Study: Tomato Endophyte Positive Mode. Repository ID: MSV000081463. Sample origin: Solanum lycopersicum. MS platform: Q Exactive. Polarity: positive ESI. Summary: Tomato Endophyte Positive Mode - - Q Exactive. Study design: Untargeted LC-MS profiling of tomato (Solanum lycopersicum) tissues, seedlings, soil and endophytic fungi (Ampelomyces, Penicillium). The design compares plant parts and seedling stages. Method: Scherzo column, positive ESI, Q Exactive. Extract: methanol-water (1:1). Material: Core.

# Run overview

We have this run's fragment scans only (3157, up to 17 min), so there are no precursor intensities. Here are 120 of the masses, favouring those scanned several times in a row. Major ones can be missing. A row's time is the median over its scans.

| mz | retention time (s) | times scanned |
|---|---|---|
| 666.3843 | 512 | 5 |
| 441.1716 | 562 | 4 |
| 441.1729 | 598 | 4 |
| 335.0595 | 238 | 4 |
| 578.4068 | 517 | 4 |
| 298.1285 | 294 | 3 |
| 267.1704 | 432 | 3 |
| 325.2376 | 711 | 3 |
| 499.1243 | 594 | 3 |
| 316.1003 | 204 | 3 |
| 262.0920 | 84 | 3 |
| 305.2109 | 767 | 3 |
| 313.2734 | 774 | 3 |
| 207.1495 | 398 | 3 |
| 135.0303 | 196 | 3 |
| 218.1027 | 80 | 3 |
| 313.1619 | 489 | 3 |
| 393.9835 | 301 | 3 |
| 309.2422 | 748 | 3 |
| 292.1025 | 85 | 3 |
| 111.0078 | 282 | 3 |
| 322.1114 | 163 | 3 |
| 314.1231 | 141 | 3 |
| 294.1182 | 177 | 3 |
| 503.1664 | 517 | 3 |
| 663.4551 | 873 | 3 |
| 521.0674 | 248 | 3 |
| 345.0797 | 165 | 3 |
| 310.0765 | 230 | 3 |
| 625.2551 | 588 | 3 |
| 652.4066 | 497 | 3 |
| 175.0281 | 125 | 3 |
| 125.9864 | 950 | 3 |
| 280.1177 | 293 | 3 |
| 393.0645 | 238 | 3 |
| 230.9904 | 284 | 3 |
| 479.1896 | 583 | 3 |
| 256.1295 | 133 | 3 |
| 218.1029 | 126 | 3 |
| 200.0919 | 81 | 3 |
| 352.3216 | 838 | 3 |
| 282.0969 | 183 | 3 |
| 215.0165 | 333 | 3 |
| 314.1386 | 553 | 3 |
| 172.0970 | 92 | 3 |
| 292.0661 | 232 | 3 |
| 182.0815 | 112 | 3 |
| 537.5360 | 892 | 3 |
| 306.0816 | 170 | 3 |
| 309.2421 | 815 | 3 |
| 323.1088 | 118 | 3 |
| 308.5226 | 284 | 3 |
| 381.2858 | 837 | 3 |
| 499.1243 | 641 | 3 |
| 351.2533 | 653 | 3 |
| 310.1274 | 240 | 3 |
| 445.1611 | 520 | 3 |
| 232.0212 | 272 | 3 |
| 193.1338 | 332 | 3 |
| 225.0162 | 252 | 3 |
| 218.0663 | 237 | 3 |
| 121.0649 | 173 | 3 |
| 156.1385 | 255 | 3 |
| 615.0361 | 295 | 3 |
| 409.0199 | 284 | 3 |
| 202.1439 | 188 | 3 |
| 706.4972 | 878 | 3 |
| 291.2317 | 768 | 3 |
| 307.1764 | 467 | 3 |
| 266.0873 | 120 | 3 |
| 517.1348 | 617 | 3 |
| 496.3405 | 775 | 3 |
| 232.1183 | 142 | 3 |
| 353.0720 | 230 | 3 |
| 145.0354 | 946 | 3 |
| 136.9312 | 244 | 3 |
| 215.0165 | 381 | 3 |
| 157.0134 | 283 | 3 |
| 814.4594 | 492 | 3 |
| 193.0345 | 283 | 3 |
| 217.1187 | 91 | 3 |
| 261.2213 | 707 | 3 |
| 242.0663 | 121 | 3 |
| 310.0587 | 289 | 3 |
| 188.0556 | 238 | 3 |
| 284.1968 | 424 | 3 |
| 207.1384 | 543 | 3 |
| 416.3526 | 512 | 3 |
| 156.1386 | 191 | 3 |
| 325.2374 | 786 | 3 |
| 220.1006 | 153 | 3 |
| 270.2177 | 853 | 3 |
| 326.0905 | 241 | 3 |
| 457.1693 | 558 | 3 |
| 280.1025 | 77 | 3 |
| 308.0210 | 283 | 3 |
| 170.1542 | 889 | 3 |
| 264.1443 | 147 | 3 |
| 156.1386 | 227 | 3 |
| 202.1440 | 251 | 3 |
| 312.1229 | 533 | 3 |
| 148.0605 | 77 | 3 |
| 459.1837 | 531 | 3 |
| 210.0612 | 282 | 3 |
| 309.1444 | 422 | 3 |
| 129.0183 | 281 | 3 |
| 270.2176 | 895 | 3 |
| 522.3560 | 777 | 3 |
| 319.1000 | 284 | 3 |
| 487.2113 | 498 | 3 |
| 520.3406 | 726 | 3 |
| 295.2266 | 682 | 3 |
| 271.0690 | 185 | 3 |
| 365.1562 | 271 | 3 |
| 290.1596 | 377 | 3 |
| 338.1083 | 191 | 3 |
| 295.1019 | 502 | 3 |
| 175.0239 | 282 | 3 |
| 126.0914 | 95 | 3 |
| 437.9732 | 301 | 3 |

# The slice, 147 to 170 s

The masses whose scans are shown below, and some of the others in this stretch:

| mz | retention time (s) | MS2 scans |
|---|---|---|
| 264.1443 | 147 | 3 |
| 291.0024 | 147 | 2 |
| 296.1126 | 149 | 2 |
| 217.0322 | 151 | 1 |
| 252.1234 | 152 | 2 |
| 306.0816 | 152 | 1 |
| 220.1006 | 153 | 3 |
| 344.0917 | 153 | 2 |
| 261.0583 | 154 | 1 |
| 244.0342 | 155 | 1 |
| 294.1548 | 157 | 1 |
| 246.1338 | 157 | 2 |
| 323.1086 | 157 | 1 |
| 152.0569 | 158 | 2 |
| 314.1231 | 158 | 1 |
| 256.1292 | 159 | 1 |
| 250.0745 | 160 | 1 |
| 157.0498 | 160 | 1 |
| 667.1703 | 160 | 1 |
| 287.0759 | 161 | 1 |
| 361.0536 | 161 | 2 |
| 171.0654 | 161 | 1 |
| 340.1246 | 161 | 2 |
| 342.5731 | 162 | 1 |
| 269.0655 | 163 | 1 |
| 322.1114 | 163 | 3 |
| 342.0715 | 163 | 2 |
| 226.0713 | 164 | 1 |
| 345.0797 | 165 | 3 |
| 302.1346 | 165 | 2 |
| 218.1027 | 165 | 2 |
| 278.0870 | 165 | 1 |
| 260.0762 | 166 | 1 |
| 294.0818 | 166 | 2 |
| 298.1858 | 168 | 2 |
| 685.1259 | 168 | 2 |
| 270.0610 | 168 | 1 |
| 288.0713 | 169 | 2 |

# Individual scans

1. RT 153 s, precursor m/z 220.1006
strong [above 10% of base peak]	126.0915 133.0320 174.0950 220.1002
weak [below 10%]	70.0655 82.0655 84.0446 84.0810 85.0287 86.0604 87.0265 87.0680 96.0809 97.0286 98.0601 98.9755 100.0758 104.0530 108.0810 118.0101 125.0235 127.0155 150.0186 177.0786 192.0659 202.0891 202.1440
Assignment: Likely formula C9H17NO3S ([M+H]+, ion C9H18NO3S+). Estimated probability 0.97. Likely class: Carboxylic acids and derivatives.
Possible structures for C9H17NO3S [M+H]+ (probability): CSCCC(NC(C)C(C)=O)C(=O)O (in silico) 0.17; 4-methylsulfanyl-2-(2-oxobutylamino)butanoic acid, CCC(=O)CNC(CCSC)C(=O)O 0.05; other 0.78
Peak formulas, by exact mass: 220.1002 = C9H18NO3S+ precursor; 174.0950 = C8H16NOS+ loss of CH2O2; 133.0320 = C5H9O2S+ loss of C4H9NO; 126.0915 = C7H12NO+ loss of C2H6O2S; 108.0810 = C7H10N+; 97.0286 = C5H5O2+; 87.0265 = C4H7S+ loss of C5H11NO3; 84.0446 = C4H6NO+ loss of C5H12O2S; 70.0655 = C4H8N+ loss of C5H10O3S

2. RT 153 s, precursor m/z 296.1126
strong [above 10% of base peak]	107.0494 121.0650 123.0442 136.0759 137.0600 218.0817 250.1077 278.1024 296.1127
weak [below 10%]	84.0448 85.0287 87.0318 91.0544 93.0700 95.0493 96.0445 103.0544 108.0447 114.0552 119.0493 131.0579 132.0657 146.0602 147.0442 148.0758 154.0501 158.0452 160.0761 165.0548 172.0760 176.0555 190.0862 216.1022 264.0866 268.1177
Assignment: Likely formula C14H17NO6 ([M+H]+, ion C14H18NO6+). Estimated probability 0.83.
Peak formulas, by exact mass: 296.1127 = C14H18NO6+ precursor; 278.1024 = C14H16NO5+ loss of H2O; 264.0866 = C13H14NO5+ loss of CH4O; 250.1077 = C13H16NO4+ loss of CH2O2; 218.0817 = C12H12NO3+ loss of C2H6O3; 190.0862 = C11H12NO2+ loss of C3H6O4; 165.0548 = C9H9O3+ loss of C5H9NO3; 154.0501 = C7H8NO3+ loss of C7H10O3; 148.0758 = C9H10NO+ loss of C5H8O5; 147.0442 = C9H7O2+ loss of C5H11NO4; 137.0600 = C8H9O2+ loss of C6H9NO4; 136.0759 = C8H10NO+ loss of C6H8O5; 123.0442 = C7H7O2+ loss of C7H11NO4; 121.0650 = C8H9O+ loss of C6H9NO5; 119.0493 = C8H7O+ loss of C6H11NO5; 114.0552 = C5H8NO2+ loss of C9H10O4; 107.0494 = C7H7O+ loss of C7H11NO5; 103.0544 = C8H7+ loss of C6H11NO6; 96.0445 = C5H6NO+; 95.0493 = C6H7O+; 93.0700 = C7H9+; 91.0544 = C7H7+

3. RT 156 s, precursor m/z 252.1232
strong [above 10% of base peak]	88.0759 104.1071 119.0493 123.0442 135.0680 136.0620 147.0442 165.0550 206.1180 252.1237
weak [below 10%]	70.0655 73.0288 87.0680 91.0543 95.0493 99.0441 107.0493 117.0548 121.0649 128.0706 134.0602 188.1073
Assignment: Likely formula C13H17NO4 ([M+H]+, ion C13H18NO4+). Estimated probability 0.98. Likely class: Carboxylic acids and derivatives.
Possible structures for C13H17NO4 [M+H]+ (probability): CC(=O)C(C)NC(Cc1ccc(O)cc1)C(=O)O (in silico) 0.17; CC(C)(C=O)NC(Cc1ccc(O)cc1)C(=O)O (in silico) 0.03; other 0.80
Peak formulas, by exact mass: 252.1237 = C13H18NO4+ precursor; 206.1180 = C12H16NO2+ loss of CH2O2; 188.1073 = C12H14NO+ loss of CH2O2 + H2O; 165.0550 = C9H9O3+ loss of C4H9NO; 147.0442 = C9H7O2+ loss of C4H11NO2; 135.0680 = C8H9NO+•; 123.0442 = C7H7O2+ loss of C6H11NO2; 119.0493 = C8H7O+ loss of C5H11NO3; 117.0548 = C5H9O3+ loss of C8H9NO; 107.0493 = C7H7O+ loss of C6H11NO3; 104.1071 = C5H14NO+ loss of C8H4O3; 95.0493 = C6H7O+ loss of C7H11NO3; 88.0759 = C4H10NO+ loss of C9H8O3; 70.0655 = C4H8N+ loss of C9H10O4

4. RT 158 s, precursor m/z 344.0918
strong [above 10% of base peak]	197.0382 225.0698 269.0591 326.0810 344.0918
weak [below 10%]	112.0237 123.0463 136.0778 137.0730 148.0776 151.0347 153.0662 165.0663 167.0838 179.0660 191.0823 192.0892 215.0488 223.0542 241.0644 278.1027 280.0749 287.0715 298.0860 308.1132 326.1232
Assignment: Likely formula C13H17N3O6S ([M+H]+, ion C13H18N3O6S+). Estimated probability 0.72.
Peak formulas, by exact mass: 344.0918 = C13H18N3O6S+ precursor; 326.0810 = C13H16N3O5S+ loss of H2O; 298.0860 = C12H16N3O4S+ loss of CH2O2; 280.0749 = C12H14N3O3S+ loss of CH2O2 + H2O; 269.0591 = C11H13N2O4S+ loss of C2H5NO2; 241.0644 = C10H13N2O3S+ loss of C3H5NO3; 225.0698 = C10H13N2O2S+ loss of C3H5NO4; 223.0542 = C10H11N2O2S+ loss of C3H7NO4; 197.0382 = C8H9N2O2S+ loss of C5H9NO4; 191.0823 = C10H11N2O2+ loss of C3H7NO4S; 165.0663 = C8H9N2O2+ loss of C5H9NO4S; 153.0662 = C7H9N2O2+ loss of C6H9NO4S; 151.0347 = C3H7N2O5+ loss of C10H11NOS; 112.0237 = CH6NO5+

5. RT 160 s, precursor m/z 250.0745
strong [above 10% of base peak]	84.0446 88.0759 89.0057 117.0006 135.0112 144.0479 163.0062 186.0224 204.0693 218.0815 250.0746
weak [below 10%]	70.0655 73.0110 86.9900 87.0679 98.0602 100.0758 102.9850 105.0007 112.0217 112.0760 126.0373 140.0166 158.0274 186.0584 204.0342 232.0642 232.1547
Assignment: Likely formula C9H15NO5S ([M+H]+, ion C9H16NO5S+). Estimated probability 0.81. Likely class: Carboxylic acids and derivatives.
Peak formulas, by exact mass: 250.0746 = C9H16NO5S+ precursor; 204.0693 = C8H14NO3S+ loss of CH2O2; 186.0584 = C8H12NO2S+ loss of CH2O2 + H2O; 186.0224 = C7H8NO3S+; 163.0062 = C5H7O4S+ loss of C4H9NO; 144.0479 = C6H10NOS+ loss of C3H6O4; 135.0112 = C4H7O3S+ loss of C5H9NO2; 126.0373 = C6H8NS+ loss of C3H8O5; 117.0006 = C4H5O2S+ loss of C5H11NO3; 105.0007 = C3H5O2S+ loss of C6H11NO3; 102.9850 = C3H3O2S+ loss of C6H13NO3; 98.0602 = C5H8NO+ loss of C4H8O4S; 89.0057 = C3H5OS+ loss of C6H11NO4; 88.0759 = C4H10NO+ loss of C5H6O4S; 86.9900 = C3H3OS+ loss of C6H13NO4; 84.0446 = C4H6NO+ loss of C5H10O4S; 70.0655 = C4H8N+ loss of C5H8O5S

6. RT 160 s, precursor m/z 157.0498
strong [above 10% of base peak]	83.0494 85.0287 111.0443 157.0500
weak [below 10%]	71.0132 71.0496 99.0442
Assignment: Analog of 3,4-dimethoxy-5-hydroxybenzaldehyde (COC(=CO)C(=CCC=O)OC); mass difference -16.0313, -CH4. Likely C7H8O4, observed as [M+H]+. The formula is firmer than the structure.
Peak formulas, by exact mass: 157.0500 = C7H9O4+ precursor; 111.0443 = C6H7O2+ loss of CH2O2; 99.0442 = C5H7O2+ loss of C2H2O2; 85.0287 = C4H5O2+ loss of C3H4O2; 83.0494 = C5H7O+ loss of C2H2O3; 71.0132 = C3H3O2+ loss of C4H6O2

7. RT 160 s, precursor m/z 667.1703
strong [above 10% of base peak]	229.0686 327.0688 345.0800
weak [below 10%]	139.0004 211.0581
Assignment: Likely formula C12H18O10 ([2M+Na]+, ion C24H36NaO20+). This ion alone may not settle the call. Estimated probability 0.91.
Peak formulas, by exact mass: 345.0800 = C12H18NaO10+; 327.0688 = C12H16NaO9+; 229.0686 = C8H14NaO6+; 211.0581 = C8H12NaO5+

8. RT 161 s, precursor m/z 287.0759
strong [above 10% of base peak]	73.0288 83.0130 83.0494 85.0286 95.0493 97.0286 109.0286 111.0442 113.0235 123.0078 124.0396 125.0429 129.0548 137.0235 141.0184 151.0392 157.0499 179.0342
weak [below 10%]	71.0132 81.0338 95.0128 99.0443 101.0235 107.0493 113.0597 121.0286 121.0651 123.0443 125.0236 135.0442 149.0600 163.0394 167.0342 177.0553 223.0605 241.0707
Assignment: Appears at about the same time as scan 7, and together they fit one molecule, C12H18O10, as [2M+Na]+ there and [M+H-2H2O]+ here. The ion is then C12H15O8+.
Peak formulas, by exact mass: 241.0707 = C11H13O6+ loss of CH2O2; 223.0605 = C11H11O5+ loss of CH2O2 + H2O; 179.0342 = C9H7O4+ loss of C3H8O4; 177.0553 = C10H9O3+ loss of C2H6O5; 167.0342 = C8H7O4+ loss of C4H8O4; 163.0394 = C9H7O3+ loss of C3H8O5; 157.0499 = C7H9O4+ loss of C5H6O4; 151.0392 = C8H7O3+ loss of C4H8O5; 149.0600 = C9H9O2+ loss of C3H6O6; 141.0184 = C6H5O4+ loss of C6H10O4; 137.0235 = C7H5O3+ loss of C5H10O5; 135.0442 = C8H7O2+ loss of C4H8O6; 129.0548 = C6H9O3+ loss of C6H6O5; 125.0236 = C6H5O3+ loss of C6H10O5; 123.0443 = C7H7O2+ loss of C5H8O6; 121.0651 = C8H9O+ loss of C4H6O7; 121.0286 = C7H5O2+ loss of C5H10O6; 113.0597 = C6H9O2+ loss of C6H6O6; 113.0235 = C5H5O3+ loss of C7H10O5; 111.0442 = C6H7O2+ loss of C6H8O6; 109.0286 = C6H5O2+ loss of C6H10O6; 107.0493 = C7H7O+ loss of C5H8O7; 101.0235 = C4H5O3+ loss of C8H10O5; 99.0443 = C5H7O2+ loss of C7H8O6; 97.0286 = C5H5O2+ loss of C7H10O6; 95.0493 = C6H7O+ loss of C6H8O7; 95.0128 = C5H3O2+ loss of C7H12O6; 85.0286 = C4H5O2+; 83.0494 = C5H7O+; 83.0130 = C4H3O2+; 81.0338 = C5H5O+; 73.0288 = C3H5O2+; 71.0132 = C3H3O2+

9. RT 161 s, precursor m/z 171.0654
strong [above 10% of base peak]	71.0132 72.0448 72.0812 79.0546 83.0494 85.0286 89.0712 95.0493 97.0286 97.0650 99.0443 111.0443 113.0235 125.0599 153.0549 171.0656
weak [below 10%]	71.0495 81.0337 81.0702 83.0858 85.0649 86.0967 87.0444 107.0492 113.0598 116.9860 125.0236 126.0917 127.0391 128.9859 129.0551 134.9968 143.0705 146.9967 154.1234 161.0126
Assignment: The ion is C8H11O4+. Estimated probability 1.00.
Peak formulas, by exact mass: 171.0656 = C8H11O4+ precursor; 153.0549 = C8H9O3+ loss of H2O; 127.0391 = C6H7O3+ loss of C2H4O; 125.0599 = C7H9O2+ loss of CH2O2; 113.0235 = C5H5O3+ loss of C3H6O; 111.0443 = C6H7O2+ loss of C2H4O2; 107.0492 = C7H7O+ loss of CH2O2 + H2O; 99.0443 = C5H7O2+ loss of C3H4O2; 97.0650 = C6H9O+ loss of C2H2O3; 97.0286 = C5H5O2+ loss of C3H6O2; 95.0493 = C6H7O+ loss of C2H4O3; 87.0444 = C4H7O2+ loss of C4H4O2; 85.0286 = C4H5O2+ loss of C4H6O2; 83.0494 = C5H7O+ loss of C3H4O3; 81.0337 = C5H5O+ loss of C3H6O3; 79.0546 = C6H7+ loss of C2H4O4; 71.0495 = C4H7O+ loss of C4H4O3; 71.0132 = C3H3O2+ loss of C5H8O2

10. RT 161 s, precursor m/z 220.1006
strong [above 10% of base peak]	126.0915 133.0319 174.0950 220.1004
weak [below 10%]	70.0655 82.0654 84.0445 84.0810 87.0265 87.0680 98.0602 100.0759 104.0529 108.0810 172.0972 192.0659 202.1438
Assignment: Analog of N-lactoyl-Methionine (CSCCC(NC(=O)C(C)O)C(=O)O); mass difference -1.9793, +CH2 -O. Likely C9H17NO3S, observed as [M+H]+. The link is tentative.
Peak formulas, by exact mass: 220.1004 = C9H18NO3S+ precursor; 174.0950 = C8H16NOS+ loss of CH2O2; 133.0319 = C5H9O2S+ loss of C4H9NO; 126.0915 = C7H12NO+ loss of C2H6O2S; 104.0529 = C4H10NS+ loss of C5H8O3; 100.0759 = C5H10NO+ loss of C4H8O2S; 87.0265 = C4H7S+ loss of C5H11NO3; 82.0654 = C5H8N+ loss of C4H10O3S

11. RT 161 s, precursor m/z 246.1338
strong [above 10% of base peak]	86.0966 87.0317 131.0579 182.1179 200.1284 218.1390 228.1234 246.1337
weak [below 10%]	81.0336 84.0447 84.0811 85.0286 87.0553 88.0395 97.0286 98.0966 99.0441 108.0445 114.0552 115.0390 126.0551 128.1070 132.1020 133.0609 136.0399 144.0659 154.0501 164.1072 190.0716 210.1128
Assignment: The ion is C11H20NO5+. Estimated probability 1.00. Likely class: Carboxylic acids and derivatives.
Peak formulas, by exact mass: 246.1337 = C11H20NO5+ precursor; 228.1234 = C11H18NO4+ loss of H2O; 218.1390 = C10H20NO4+ loss of CO; 210.1128 = C11H16NO3+ loss of 2 H2O; 200.1284 = C10H18NO3+ loss of CH2O2; 190.0716 = C7H12NO5+ loss of C4H8; 182.1179 = C10H16NO2+ loss of CH2O2 + H2O; 164.1072 = C10H14NO+; 128.1070 = C7H14NO+ loss of C4H6O4; 126.0551 = C6H8NO2+ loss of C5H12O3; 114.0552 = C5H8NO2+ loss of C6H12O3; 108.0445 = C6H6NO+; 99.0441 = C5H7O2+ loss of C6H13NO3; 98.0966 = C6H12N+ loss of C5H8O5; 88.0395 = C3H6NO2+ loss of C8H14O3; 86.0966 = C5H12N+ loss of C6H8O5; 85.0286 = C4H5O2+ loss of C7H15NO3; 84.0447 = C4H6NO+ loss of C7H14O4

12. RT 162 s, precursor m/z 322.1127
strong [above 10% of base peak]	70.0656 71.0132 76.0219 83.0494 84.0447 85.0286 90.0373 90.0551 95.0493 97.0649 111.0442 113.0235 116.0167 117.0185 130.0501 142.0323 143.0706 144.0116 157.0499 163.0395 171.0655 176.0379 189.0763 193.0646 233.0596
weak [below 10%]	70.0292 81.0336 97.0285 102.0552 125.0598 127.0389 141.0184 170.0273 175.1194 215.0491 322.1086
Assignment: Ion formula probably C12H20NO9+. A better scan would help confirm this. Estimated probability 0.63.
Peak formulas, by exact mass: 189.0763 = C8H13O5+ loss of C4H7NO4; 171.0655 = C8H11O4+ loss of C4H9NO5; 163.0395 = C9H7O3+; 157.0499 = C7H9O4+ loss of C5H11NO5; 143.0706 = C7H11O3+ loss of C5H9NO6; 141.0184 = C6H5O4+ loss of C6H15NO5; 127.0389 = C6H7O3+ loss of C6H13NO6; 125.0598 = C7H9O2+ loss of C5H11NO7; 117.0185 = C4H5O4+; 113.0235 = C5H5O3+; 111.0442 = C6H7O2+; 97.0649 = C6H9O+; 97.0285 = C5H5O2+; 95.0493 = C6H7O+; 85.0286 = C4H5O2+; 83.0494 = C5H7O+; 81.0336 = C5H5O+; 71.0132 = C3H3O2+

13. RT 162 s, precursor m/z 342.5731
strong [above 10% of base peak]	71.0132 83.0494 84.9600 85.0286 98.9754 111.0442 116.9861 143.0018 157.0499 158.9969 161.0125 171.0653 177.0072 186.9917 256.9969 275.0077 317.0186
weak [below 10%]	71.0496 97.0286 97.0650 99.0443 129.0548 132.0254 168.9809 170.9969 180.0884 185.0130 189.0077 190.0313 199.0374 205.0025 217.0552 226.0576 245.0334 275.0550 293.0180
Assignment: Small ions: 129.0548 C6H9O3+, 111.0442 C6H7O2+, 99.0443 C5H7O2+, 97.0650 C6H9O+, 97.0286 C5H5O2+, 85.0286 C4H5O2+, 83.0494 C5H7O+, 71.0496 C4H7O+, 71.0132 C3H3O2+. Formula: undetermined. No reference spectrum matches.

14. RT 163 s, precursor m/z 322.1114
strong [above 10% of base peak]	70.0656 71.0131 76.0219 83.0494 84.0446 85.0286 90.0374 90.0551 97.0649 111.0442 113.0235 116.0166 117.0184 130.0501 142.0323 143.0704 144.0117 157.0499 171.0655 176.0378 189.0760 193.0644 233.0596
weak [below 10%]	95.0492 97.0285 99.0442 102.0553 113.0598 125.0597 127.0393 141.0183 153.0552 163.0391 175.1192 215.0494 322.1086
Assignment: Ranked ion formulas (unconfirmed): C16H20NO4S+, score 0.86. If right, neutral C16H19NO4S, [M+H]+. Assuming C16H20NO4S+: fragments: 193.0644 C14H9O+, 176.0378 C6H10NO3S+, 171.0655 C8H11O4+, 163.0391 C9H7O3+, 157.0499 C7H9O4+, 153.0552 C8H9O3+, 144.0117 C5H6NO2S+, 143.0704 C7H11O3+, 142.0323 C6H8NOS+, 141.0183 C6H5O4+, 130.0501 C5H8NO3+, 127.0393 C6H7O3+, 125.0597 C7H9O2+, 117.0184 C4H5O4+, 116.0166 C4H6NOS+, 113.0598 C6H9O2+, 113.0235 C5H5O3+, 111.0442 C6H7O2+, 102.0553 C4H8NO2+, 99.0442 C5H7O2+, 97.0649 C6H9O+, 97.0285 C5H5O2+, 95.0492 C6H7O+, 90.0551 C3H8NO2+, 90.0374 C3H8NS+, 85.0286 C4H5O2+, 84.0446 C4H6NO+, 83.0494 C5H7O+, 76.0219 C2H6NS+, 71.0131 C3H3O2+, 70.0656 C4H8N+. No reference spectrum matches.

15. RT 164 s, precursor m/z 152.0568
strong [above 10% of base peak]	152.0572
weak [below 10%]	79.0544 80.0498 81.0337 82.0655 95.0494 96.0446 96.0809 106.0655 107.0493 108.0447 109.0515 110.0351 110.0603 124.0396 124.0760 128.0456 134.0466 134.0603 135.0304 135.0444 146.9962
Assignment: The ion is C5H6N5O+.

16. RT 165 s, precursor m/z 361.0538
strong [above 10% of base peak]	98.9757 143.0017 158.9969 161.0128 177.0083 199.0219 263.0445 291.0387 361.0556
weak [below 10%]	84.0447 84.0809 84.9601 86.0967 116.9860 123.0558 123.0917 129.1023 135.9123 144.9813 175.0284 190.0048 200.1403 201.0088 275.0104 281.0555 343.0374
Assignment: Elutes with scan 7, and together they fit one molecule, C12H18O10, as [2M+Na]+ there and [M+K]+ here. Without that clue: Small ions: 129.1023 C6H13N2O+, 123.0917 C7H11N2+, 123.0558 C6H7N2O+, 86.0967 C5H12N+, 84.0809 C5H10N+, 84.0447 C4H6NO+. Formula: undetermined. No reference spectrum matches.

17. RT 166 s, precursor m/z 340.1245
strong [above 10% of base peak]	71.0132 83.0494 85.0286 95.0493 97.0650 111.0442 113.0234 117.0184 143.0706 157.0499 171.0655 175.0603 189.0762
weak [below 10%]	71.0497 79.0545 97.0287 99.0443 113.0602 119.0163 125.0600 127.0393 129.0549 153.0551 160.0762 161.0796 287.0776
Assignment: Elutes with scan 7, and the two masses fit one molecule, C12H18O10, as [2M+Na]+ there and [M+NH4]+ here. The ion is then C12H22NO10+.
Possible structures for C12H18O10 [M+NH4]+ (probability): Lepidimoic acid, CC1OC(O)C(OC2OC(C(=O)O)=CC(O)C2O)C(O)C1O 0.17; CC(O)C(O)C(O)C(C=O)OC1OC(C(=O)O)=CC(O)C1O 0.03; other 0.80
Peak formulas, by exact mass: 189.0762 = C8H13O5+ loss of C4H9NO5; 175.0603 = C7H11O5+ loss of C5H11NO5; 171.0655 = C8H11O4+ loss of C4H11NO6; 160.0762 = C10H10NO+; 157.0499 = C7H9O4+ loss of C5H13NO6; 153.0551 = C8H9O3+; 143.0706 = C7H11O3+ loss of C5H11NO7; 129.0549 = C6H9O3+; 127.0393 = C6H7O3+; 125.0600 = C7H9O2+; 117.0184 = C4H5O4+; 113.0602 = C6H9O2+; 113.0234 = C5H5O3+; 111.0442 = C6H7O2+; 99.0443 = C5H7O2+; 97.0650 = C6H9O+; 97.0287 = C5H5O2+; 95.0493 = C6H7O+; 85.0286 = C4H5O2+; 83.0494 = C5H7O+; 71.0497 = C4H7O+; 71.0132 = C3H3O2+

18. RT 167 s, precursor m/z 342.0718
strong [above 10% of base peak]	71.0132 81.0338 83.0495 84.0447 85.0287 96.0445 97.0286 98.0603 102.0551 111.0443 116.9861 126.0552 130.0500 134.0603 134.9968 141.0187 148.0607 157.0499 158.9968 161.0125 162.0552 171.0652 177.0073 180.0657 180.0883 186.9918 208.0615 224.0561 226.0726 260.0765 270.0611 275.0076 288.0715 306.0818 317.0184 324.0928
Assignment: Small ions: 157.0499 C7H9O4+, 141.0187 C6H5O4+, 130.0500 C5H8NO3+, 126.0552 C6H8NO2+, 111.0443 C6H7O2+, 102.0551 C4H8NO2+, 98.0603 C5H8NO+, 97.0286 C5H5O2+, 96.0445 C5H6NO+, 85.0287 C4H5O2+, 84.0447 C4H6NO+, 83.0495 C5H7O+, 81.0338 C5H5O+, 71.0132 C3H3O2+. Ranked ion formulas (unconfirmed): C12H18NNaO7P+, score 0.26. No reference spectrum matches.

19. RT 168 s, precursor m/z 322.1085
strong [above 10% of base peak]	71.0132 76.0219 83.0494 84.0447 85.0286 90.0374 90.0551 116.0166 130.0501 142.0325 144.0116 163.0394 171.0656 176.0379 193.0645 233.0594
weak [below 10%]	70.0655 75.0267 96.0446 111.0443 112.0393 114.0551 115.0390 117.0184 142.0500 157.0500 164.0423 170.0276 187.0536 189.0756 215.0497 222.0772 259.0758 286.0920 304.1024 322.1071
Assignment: Likely formula C11H19N3O6S ([M+H]+, ion C11H20N3O6S+). Estimated probability 0.99. Likely class: Carboxylic acids and derivatives.
Possible structures for C11H19N3O6S [M+H]+ (probability): COC(=O)CNC(=O)C(CS)NC(=O)CCC(N)C(=O)O 0.44; other 0.56
Peak formulas, by exact mass: 322.1071 = C11H20N3O6S+ precursor; 259.0758 = C10H15N2O4S+ loss of CH5NO2; 233.0594 = C8H13N2O4S+ loss of C3H7NO2; 222.0772 = C11H12NO4+; 193.0645 = C6H13N2O3S+ loss of C5H7NO3; 189.0756 = C8H13O5+ loss of C3H7N3OS; 176.0379 = C6H10NO3S+ loss of C5H10N2O3; 171.0656 = C8H11O4+ loss of C3H9N3O2S; 170.0276 = C7H8NO2S+ loss of C4H12N2O4; 163.0394 = C9H7O3+; 157.0500 = C7H9O4+ loss of C4H11N3O2S; 144.0116 = C5H6NO2S+ loss of C6H14N2O4; 142.0500 = C6H8NO3+ loss of C5H12N2O3S; 142.0325 = C6H8NOS+ loss of C5H12N2O5; 130.0501 = C5H8NO3+ loss of C6H12N2O3S; 116.0166 = C4H6NOS+; 115.0390 = C5H7O3+; 114.0551 = C5H8NO2+; 112.0393 = C5H6NO2+; 111.0443 = C6H7O2+; 96.0446 = C5H6NO+; 90.0551 = C3H8NO2+; 90.0374 = C3H8NS+; 85.0286 = C4H5O2+; 84.0447 = C4H6NO+; 83.0494 = C5H7O+; 76.0219 = C2H6NS+; 75.0267 = C3H7S+; 71.0132 = C3H3O2+; 70.0655 = C4H8N+

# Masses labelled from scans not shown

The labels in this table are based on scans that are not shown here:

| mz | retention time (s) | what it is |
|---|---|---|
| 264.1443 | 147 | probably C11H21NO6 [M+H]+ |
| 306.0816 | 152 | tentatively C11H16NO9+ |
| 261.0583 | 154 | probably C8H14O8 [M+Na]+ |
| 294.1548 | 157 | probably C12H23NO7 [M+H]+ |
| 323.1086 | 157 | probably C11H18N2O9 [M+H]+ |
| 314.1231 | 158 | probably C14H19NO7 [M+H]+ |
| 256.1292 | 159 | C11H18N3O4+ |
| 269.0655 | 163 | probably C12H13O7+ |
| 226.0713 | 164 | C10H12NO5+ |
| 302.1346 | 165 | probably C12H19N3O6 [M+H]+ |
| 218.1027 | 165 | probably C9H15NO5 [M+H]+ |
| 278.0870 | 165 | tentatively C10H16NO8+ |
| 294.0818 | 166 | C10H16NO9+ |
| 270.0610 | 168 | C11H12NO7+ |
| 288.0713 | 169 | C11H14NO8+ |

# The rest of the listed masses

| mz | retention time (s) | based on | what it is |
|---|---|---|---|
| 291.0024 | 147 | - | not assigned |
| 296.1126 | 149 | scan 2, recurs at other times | probably C14H17NO6 [M+H]+ (perhaps background, or a peak's tail) |
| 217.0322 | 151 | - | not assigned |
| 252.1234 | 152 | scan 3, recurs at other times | probably C13H17NO4 [M+H]+ (perhaps background, or a peak's tail) |
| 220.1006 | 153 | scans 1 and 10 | probably C9H17NO3S [M+H]+ |
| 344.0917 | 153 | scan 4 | probably C13H17N3O6S [M+H]+ |
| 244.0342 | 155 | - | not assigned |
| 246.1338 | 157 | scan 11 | C11H20NO5+ |
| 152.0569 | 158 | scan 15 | probably C5H6N5O+ |
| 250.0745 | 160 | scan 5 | probably C9H15NO5S [M+H]+ |
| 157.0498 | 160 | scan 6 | probably C7H8O4 [M+H]+ |
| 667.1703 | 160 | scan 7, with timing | probably [2M+Na]+ of the molecule that gives 340.1246 (C12H18O10) |
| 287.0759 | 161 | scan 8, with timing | probably [M+H-2H2O]+ of the molecule that gives 340.1246 (C12H18O10) |
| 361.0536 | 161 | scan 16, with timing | probably [M+K]+ of the molecule that gives 340.1246 (C12H18O10) |
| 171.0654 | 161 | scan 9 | C8H11O4+ |
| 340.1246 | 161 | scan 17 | probably C12H18O10 [M+NH4]+ |
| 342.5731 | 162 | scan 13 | not assigned |
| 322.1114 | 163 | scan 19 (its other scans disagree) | probably C11H19N3O6S [M+H]+ |
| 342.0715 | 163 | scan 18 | not assigned |
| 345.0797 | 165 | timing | probably [M+Na]+ of the molecule that gives 340.1246 (C12H18O10) |
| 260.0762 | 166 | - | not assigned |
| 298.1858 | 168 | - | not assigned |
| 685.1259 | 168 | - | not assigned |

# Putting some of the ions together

- At 161 s, 5 masses probably come from one molecule, C12H18O10: 340.1246 [M+NH4]+, 345.0797 [M+Na]+, 361.0536 [M+K]+, 287.0759 [M+H-2H2O]+ and 667.1703 [2M+Na]+.